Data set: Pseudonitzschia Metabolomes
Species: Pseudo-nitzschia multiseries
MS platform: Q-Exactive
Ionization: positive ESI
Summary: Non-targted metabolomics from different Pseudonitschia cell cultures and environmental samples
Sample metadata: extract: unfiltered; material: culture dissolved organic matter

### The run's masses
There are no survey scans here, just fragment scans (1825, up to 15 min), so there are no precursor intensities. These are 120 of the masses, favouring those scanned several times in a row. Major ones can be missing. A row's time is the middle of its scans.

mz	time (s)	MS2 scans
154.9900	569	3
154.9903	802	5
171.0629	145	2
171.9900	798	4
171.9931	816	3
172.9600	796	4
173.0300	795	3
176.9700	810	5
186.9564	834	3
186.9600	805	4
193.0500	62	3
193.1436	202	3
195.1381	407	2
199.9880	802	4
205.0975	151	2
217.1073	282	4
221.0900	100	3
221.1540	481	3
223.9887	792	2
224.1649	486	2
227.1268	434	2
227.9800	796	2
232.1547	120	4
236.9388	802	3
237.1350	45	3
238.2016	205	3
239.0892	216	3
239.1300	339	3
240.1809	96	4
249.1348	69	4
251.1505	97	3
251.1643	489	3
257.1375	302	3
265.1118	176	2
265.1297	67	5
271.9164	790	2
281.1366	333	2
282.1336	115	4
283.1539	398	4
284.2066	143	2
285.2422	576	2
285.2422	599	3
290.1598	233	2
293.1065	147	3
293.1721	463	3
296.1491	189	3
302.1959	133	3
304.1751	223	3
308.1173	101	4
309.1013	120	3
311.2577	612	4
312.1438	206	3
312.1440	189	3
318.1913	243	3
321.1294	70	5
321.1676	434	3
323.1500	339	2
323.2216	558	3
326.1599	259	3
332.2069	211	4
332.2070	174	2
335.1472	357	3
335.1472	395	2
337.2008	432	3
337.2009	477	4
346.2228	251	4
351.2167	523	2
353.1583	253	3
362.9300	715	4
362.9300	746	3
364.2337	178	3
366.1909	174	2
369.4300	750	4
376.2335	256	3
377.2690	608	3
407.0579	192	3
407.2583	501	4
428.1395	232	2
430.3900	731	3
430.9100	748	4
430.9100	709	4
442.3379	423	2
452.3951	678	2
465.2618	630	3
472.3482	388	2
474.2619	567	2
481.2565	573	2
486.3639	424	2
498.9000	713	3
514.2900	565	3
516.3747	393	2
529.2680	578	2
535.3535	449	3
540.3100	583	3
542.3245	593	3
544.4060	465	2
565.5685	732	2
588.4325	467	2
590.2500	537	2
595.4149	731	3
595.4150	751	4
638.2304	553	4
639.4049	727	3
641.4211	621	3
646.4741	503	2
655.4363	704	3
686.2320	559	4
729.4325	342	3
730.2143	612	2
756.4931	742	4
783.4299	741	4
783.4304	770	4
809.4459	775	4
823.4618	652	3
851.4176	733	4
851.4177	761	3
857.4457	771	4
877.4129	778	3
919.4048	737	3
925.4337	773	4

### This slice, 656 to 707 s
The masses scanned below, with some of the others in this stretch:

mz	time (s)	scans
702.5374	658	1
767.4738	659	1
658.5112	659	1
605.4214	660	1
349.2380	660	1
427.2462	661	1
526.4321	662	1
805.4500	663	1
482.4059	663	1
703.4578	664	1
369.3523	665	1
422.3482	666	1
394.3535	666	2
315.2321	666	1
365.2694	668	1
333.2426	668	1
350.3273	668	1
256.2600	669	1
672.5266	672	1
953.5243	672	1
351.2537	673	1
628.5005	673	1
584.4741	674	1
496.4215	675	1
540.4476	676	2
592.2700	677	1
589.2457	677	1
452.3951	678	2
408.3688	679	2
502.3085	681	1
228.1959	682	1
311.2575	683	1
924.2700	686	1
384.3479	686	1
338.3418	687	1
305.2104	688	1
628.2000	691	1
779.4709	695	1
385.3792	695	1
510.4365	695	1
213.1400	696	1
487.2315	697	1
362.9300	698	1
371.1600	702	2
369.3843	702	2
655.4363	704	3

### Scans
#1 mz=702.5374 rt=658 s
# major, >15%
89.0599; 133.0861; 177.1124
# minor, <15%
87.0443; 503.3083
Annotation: Tentative composition C35H76NO12+. Estimated probability 0.58.
Peaks:
  87.0443: C4H7O2+
  89.0599: C4H9O2+
  133.0861: C6H13O3+
  177.1124: C8H17O4+
  503.3083: C22H47O12+
Structure candidates for C35H72O12 [M+NH4]+, most likely first:
  0.41 CCCCCCCCCCCCCOCCOCCOCCOCCOCCOCCOCCOCCOCCOCCOCCO
  0.59 something else

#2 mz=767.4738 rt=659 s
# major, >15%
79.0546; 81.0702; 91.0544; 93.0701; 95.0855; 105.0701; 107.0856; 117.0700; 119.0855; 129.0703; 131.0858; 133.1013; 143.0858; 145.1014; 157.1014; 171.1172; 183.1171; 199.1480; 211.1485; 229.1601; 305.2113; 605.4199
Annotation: Losses from the precursor: C6H10O5 to 605.4199. Fragments with one fitting formula: 171.1172 C13H15+, 157.1014 C12H13+, 145.1014 C11H13+, 143.0858 C11H11+, 133.1013 C10H13+, 131.0858 C10H11+, 129.0703 C10H9+, 119.0855 C9H11+, 117.0700 C9H9+, 107.0856 C8H11+, 105.0701 C8H9+, 95.0855 C7H11+, 93.0701 C7H9+, 91.0544 C7H7+, 81.0702 C6H9+, 79.0546 C6H7+. Commonly read as 91.0544 (benzyl or tropylium), though other structures fit. No formula scored well. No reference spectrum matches.

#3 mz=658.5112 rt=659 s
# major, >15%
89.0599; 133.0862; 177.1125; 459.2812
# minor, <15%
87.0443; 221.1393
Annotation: C33H72NO11+; most likely C33H68O11 as [M+NH4]+. No structure assigned. Estimated probability 0.78. Class: Organooxygen compounds.
Peaks:
  87.0443: C4H7O2+
  89.0599: C4H9O2+
  133.0862: C6H13O3+
  177.1125: C8H17O4+
  221.1393: C10H21O5+
  459.2812: C20H43O11+
Structure candidates for C33H68O11 [M+NH4]+, most likely first:
  0.23 C13-Alcohol-10-ethoxylate, CCCCCCCCCCCCCOCCOCCOCCOCCOCCOCCOCCOCCOCCOCCO
  0.20 CCCCCCCCCCCC(C)OCCOCCOCCOCCOCCOCCOCCOCCOCCOCCO
  0.05 CC(C)CCCCCCCCCCOCCOCCOCCOCCOCCOCCOCCOCCOCCOCCO
  0.52 something else

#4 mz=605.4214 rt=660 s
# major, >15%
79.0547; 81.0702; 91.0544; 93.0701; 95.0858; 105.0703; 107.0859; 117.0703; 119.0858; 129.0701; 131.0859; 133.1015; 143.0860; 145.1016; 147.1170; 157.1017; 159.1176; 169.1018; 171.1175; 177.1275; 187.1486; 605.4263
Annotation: Tentative formulas, best first: C39H57O5+, score 0.88. If right, neutral C39H56O5, [M+H]+. Assuming C39H57O5+: peaks explained: 187.1486 C14H19+, 177.1275 C12H17O+, 171.1175 C13H15+, 169.1018 C13H13+, 159.1176 C12H15+, 157.1017 C12H13+, 147.1170 C11H15+, 145.1016 C11H13+, 143.0860 C11H11+, 133.1015 C10H13+, 131.0859 C10H11+, 129.0701 C10H9+, 119.0858 C9H11+, 117.0703 C9H9+, 107.0859 C8H11+, 105.0703 C8H9+, 95.0858 C7H11+, 93.0701 C7H9+, 91.0544 C7H7+, 81.0702 C6H9+, 79.0547 C6H7+. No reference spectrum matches.

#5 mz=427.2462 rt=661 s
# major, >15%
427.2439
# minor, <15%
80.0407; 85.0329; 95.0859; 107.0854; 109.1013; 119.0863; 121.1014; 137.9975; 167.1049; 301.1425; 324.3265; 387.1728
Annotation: Tentative composition C24H36NaO5+. Estimated probability 0.70.
Peaks:
  95.0859: C7H11+
  107.0854: C8H11+
  109.1013: C8H13+
  119.0863: C9H11+
  121.1014: C9H13+
  167.1049: C8H16NaO2+
  301.1425: C16H22NaO4+
  427.2439: C24H36NaO5+ (precursor)

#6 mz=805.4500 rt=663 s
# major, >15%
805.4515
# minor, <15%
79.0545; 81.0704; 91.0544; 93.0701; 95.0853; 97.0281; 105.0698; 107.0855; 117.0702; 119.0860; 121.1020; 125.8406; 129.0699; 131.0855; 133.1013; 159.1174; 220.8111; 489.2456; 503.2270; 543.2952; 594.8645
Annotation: Fragments with one fitting formula: 159.1174 C12H15+, 133.1013 C10H13+, 131.0855 C10H11+, 129.0699 C10H9+, 121.1020 C9H13+, 119.0860 C9H11+, 117.0702 C9H9+, 107.0855 C8H11+, 105.0698 C8H9+, 95.0853 C7H11+, 93.0701 C7H9+, 91.0544 C7H7+, 81.0704 C6H9+, 79.0545 C6H7+. Commonly read as 91.0544 (benzyl or tropylium), though other structures fit. No formula scored well. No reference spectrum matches.

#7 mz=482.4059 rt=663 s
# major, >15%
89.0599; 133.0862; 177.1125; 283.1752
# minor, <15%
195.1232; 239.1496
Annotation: C25H56NO7+; most likely C25H52O7 as [M+NH4]+. No structure assigned. Estimated probability 0.89. Class: Organooxygen compounds.
Peaks:
  195.1232: C8H19O5+
  239.1496: C10H23O6+
  283.1752: C12H27O7+
Structure candidates for C25H52O7 [M+NH4]+, most likely first:
  0.27 CCCCCCCCCCCCCOCCOCCOCCOCCOCCOCCO
  0.08 CCCCCCCCCCCC(C)OCCOCCOCCOCCOCCOCCO (in silico)
  0.65 something else

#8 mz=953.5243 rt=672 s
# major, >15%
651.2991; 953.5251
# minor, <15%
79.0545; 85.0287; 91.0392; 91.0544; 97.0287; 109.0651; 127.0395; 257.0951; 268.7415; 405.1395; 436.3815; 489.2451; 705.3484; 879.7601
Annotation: Fragments with one fitting formula: 127.0395 C6H7O3+, 109.0651 C7H9O+, 97.0287 C5H5O2+, 91.0544 C7H7+, 91.0392 C3H7O3+, 85.0287 C4H5O2+, 79.0545 C6H7+. Commonly read as 91.0544 (benzyl or tropylium), though other structures fit. No formula scored well. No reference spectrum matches.

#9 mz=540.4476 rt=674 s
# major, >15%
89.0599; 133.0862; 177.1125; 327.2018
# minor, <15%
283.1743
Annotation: Tentatively CCCCCCCCCCCCCCOCCOCCOCCOCCOCCOCCOCCO or a related isomer (C28H58O8, [M+NH4]+). Estimated probability 0.61. Class: Organooxygen compounds.
Peaks:
  327.2018: C14H31O8+

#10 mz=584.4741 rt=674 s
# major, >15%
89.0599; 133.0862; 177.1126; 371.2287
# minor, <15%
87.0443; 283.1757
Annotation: Tentatively CCCCCCCCCCCCCCOCCOCCOCCOCCOCCOCCOCCOCCO or a related isomer (C30H62O9, [M+NH4]+). Estimated probability 0.60. Class: Organooxygen compounds.
Peaks:
  87.0443: C4H7O2+
  89.0599: C4H9O2+
  133.0862: C6H13O3+
  177.1126: C8H17O4+
  283.1757: C12H27O7+
  371.2287: C16H35O9+

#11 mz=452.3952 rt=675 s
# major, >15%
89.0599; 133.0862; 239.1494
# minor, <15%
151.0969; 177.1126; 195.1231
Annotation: Likely CCCCCCCCCCCCCCOCCOCCOCCOCCOCCO or a close isomer (C24H50O6, [M+NH4]+). Estimated probability 0.75. Class: Organooxygen compounds.
Peaks:
  151.0969: C6H15O4+
  195.1231: C8H19O5+
  239.1494: C10H23O6+

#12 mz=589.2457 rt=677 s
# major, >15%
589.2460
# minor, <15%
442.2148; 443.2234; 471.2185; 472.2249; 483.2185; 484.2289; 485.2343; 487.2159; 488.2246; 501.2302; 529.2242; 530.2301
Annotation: Tentative composition C35H33N4O5+. Estimated probability 0.54.
Peaks:
  484.2289: C34H30NO2+
  488.2246: C33H30NO3+
  501.2302: C32H29N4O2+ (loss of C3H4O3)
  529.2242: C33H29N4O3+ (loss of C2H4O2)
  589.2460: C35H33N4O5+ (precursor)
Structure candidates for C35H32N4O5 [M+H]+, most likely first:
  0.27 C=CC1=C(C)c2cc3[nH]c(c(C=CC(=O)O)c3C)c3c4nc(cc5[nH]c(cc1n2)c(C)c5CC)C(C)=C4C(=O)C3C(=O)OC
  0.73 something else

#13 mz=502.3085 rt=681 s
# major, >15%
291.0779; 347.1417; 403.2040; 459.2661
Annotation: Tentative formulas, best first: C29H45NO4P+, score 0.53. If right, neutral C29H44NO4P, [M+H]+. Assuming C29H45NO4P+: fragment formulas: 459.2661 C27H40O4P+, 403.2040 C23H32O4P+, 347.1417 C19H24O4P+, 291.0779 C15H16O4P+. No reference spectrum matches.

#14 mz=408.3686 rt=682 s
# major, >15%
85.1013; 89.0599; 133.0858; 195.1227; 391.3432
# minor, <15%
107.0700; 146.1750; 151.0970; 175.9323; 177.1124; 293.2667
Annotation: Tentatively 2-[2-[2-(2-tetradecoxyethoxy)ethoxy]ethoxy]ethanol, CCCCCCCCCCCCCCOCCOCCOCCOCCO or a related isomer (C22H46O5, [M+NH4]+). Estimated probability 0.68. Class: Organooxygen compounds.
Peaks:
  85.1013: C6H13+
  107.0700: C4H11O3+
  151.0970: C6H15O4+
  195.1227: C8H19O5+
  391.3432: C22H47O5+ (loss of NH3)

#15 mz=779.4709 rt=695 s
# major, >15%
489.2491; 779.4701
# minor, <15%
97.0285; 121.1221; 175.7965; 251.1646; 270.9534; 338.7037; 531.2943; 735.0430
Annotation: Tentative composition C44H68NaO10+. Estimated probability 0.68.
Peaks:
  97.0285: C5H5O2+
  251.1646: C15H23O3+
  489.2491: C27H37O8+
  779.4701: C44H68NaO10+ (precursor)

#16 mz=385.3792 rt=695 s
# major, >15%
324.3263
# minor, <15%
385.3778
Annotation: C23H49N2O2+; most likely C23H48N2O2 as [M+H]+. No structure assigned. Estimated probability 0.71.
Peaks:
  324.3263: C21H42NO+ (loss of C2H7NO)
  385.3778: C23H49N2O2+ (precursor)
Structure candidates for C23H48N2O2 [M+H]+, most likely first:
  0.37 N,N-dimethyl-3-(octadecanoylamino)propan-1-amine oxide, CCCCCCCCCCCCCCCCCC(=O)NCCC[N+](C)(C)[O-]
  0.06 N-[2-(2-hydroxyethylamino)ethyl]nonadecanamide, CCCCCCCCCCCCCCCCCCC(=O)NCCNCCO
  0.57 something else

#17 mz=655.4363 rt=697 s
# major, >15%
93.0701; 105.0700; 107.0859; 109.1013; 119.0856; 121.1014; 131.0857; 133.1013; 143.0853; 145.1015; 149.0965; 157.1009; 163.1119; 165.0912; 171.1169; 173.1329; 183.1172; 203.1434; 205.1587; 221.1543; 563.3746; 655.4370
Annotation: Tentative composition C43H59O5+. Estimated probability 0.58.
Peaks:
  93.0701: C7H9+
  105.0700: C8H9+
  107.0859: C8H11+
  109.1013: C8H13+
  119.0856: C9H11+
  121.1014: C9H13+
  131.0857: C10H11+
  133.1013: C10H13+
  143.0853: C11H11+
  145.1015: C11H13+
  149.0965: C10H13O+
  157.1009: C12H13+
  163.1119: C11H15O+
  165.0912: C10H13O2+
  171.1169: C13H15+
  173.1329: C13H17+
  183.1172: C14H15+
  203.1434: C14H19O+
  205.1587: C14H21O+
  221.1543: C14H21O2+
  563.3746: C36H51O5+ (loss of C7H8)
  655.4370: C43H59O5+ (precursor)

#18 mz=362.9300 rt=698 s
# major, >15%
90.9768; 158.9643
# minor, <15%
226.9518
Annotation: Likely salt cluster ion. Estimated probability 0.97.

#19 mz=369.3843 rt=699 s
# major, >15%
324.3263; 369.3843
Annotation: Tentatively Stearamidopropyl dimethylamine, CCCCCCCCCCCCCCCCCC(=O)NCCCN(C)C or a related isomer (C23H48N2O, [M+H]+). Estimated probability 0.68. Class: Fatty Acyls.
Peaks:
  324.3263: C21H42NO+ (loss of C2H7N)
  369.3843: C23H49N2O+ (precursor)

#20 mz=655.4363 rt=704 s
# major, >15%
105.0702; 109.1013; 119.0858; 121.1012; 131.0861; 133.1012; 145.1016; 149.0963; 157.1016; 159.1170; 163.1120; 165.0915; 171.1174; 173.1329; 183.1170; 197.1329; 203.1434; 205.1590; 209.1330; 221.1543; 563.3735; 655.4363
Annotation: Tentative composition C43H59O5+. Estimated probability 0.58.
Peaks:
  105.0702: C8H9+
  109.1013: C8H13+
  119.0858: C9H11+
  121.1012: C9H13+
  131.0861: C10H11+
  133.1012: C10H13+
  145.1016: C11H13+
  149.0963: C10H13O+
  157.1016: C12H13+
  159.1170: C12H15+
  163.1120: C11H15O+
  165.0915: C10H13O2+
  171.1174: C13H15+
  173.1329: C13H17+
  183.1170: C14H15+
  197.1329: C15H17+
  203.1434: C14H19O+
  205.1590: C14H21O+
  209.1330: C16H17+
  221.1543: C14H21O2+
  563.3735: C36H51O5+ (loss of C7H8)
  655.4363: C43H59O5+ (precursor)

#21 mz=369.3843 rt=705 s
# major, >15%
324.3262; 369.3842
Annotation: Tentatively Stearamidopropyl dimethylamine, CCCCCCCCCCCCCCCCCC(=O)NCCCN(C)C or a related isomer (C23H48N2O, [M+H]+). Estimated probability 0.68. Class: Fatty Acyls.
Peaks:
  324.3262: C21H42NO+ (loss of C2H7N)
  369.3842: C23H49N2O+ (precursor)

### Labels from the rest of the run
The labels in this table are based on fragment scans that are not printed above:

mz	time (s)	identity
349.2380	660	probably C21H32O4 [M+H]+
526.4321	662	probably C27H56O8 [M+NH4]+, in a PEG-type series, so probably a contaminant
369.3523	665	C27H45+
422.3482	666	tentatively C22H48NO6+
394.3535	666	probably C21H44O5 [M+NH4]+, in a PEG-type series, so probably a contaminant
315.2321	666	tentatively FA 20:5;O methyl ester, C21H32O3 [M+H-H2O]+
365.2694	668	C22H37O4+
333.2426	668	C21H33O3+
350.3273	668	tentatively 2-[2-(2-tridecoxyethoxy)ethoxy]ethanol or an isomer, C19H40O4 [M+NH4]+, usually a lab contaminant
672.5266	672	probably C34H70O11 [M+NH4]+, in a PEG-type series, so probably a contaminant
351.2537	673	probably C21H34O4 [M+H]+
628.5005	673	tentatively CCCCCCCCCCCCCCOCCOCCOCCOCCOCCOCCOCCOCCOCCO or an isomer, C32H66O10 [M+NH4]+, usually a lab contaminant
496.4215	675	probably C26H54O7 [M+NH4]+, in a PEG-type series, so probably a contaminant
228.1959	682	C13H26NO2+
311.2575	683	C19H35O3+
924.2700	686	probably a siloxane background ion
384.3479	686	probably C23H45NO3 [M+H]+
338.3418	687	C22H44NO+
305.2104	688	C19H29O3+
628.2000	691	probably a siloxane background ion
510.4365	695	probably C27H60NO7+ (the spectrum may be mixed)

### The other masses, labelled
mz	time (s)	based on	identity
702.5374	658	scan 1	tentatively C35H76NO12+
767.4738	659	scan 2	no label
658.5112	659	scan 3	probably C33H68O11 [M+NH4]+
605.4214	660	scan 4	no label
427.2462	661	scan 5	tentatively C24H36NaO5+
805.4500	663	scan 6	no label
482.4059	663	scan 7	probably C25H52O7 [M+NH4]+, in a PEG-type series, so probably a contaminant
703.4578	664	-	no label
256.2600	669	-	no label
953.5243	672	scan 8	no label
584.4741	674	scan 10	tentatively CCCCCCCCCCCCCCOCCOCCOCCOCCOCCOCCOCCOCCO or an isomer, C30H62O9 [M+NH4]+, usually a lab contaminant
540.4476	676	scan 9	tentatively CCCCCCCCCCCCCCOCCOCCOCCOCCOCCOCCOCCO or an isomer, C28H58O8 [M+NH4]+, usually a lab contaminant
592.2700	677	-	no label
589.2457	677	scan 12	tentatively C35H33N4O5+
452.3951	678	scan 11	likely CCCCCCCCCCCCCCOCCOCCOCCOCCOCCO or an isomer, C24H50O6 [M+NH4]+, usually a lab contaminant
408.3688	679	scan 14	tentatively 2-[2-[2-(2-tetradecoxyethoxy)ethoxy]ethoxy]ethanol or an isomer, C22H46O5 [M+NH4]+, usually a lab contaminant
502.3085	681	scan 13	no label
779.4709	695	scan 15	tentatively C44H68NaO10+
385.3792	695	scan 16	probably C23H48N2O2 [M+H]+
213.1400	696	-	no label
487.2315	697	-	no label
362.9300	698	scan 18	probably a salt cluster ion
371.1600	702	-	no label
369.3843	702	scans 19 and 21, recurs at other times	tentatively Stearamidopropyl dimethylamine or an isomer, C23H48N2O [M+H]+, usually a lab contaminant (perhaps background, or a peak's tail)
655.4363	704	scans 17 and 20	tentatively C43H59O5+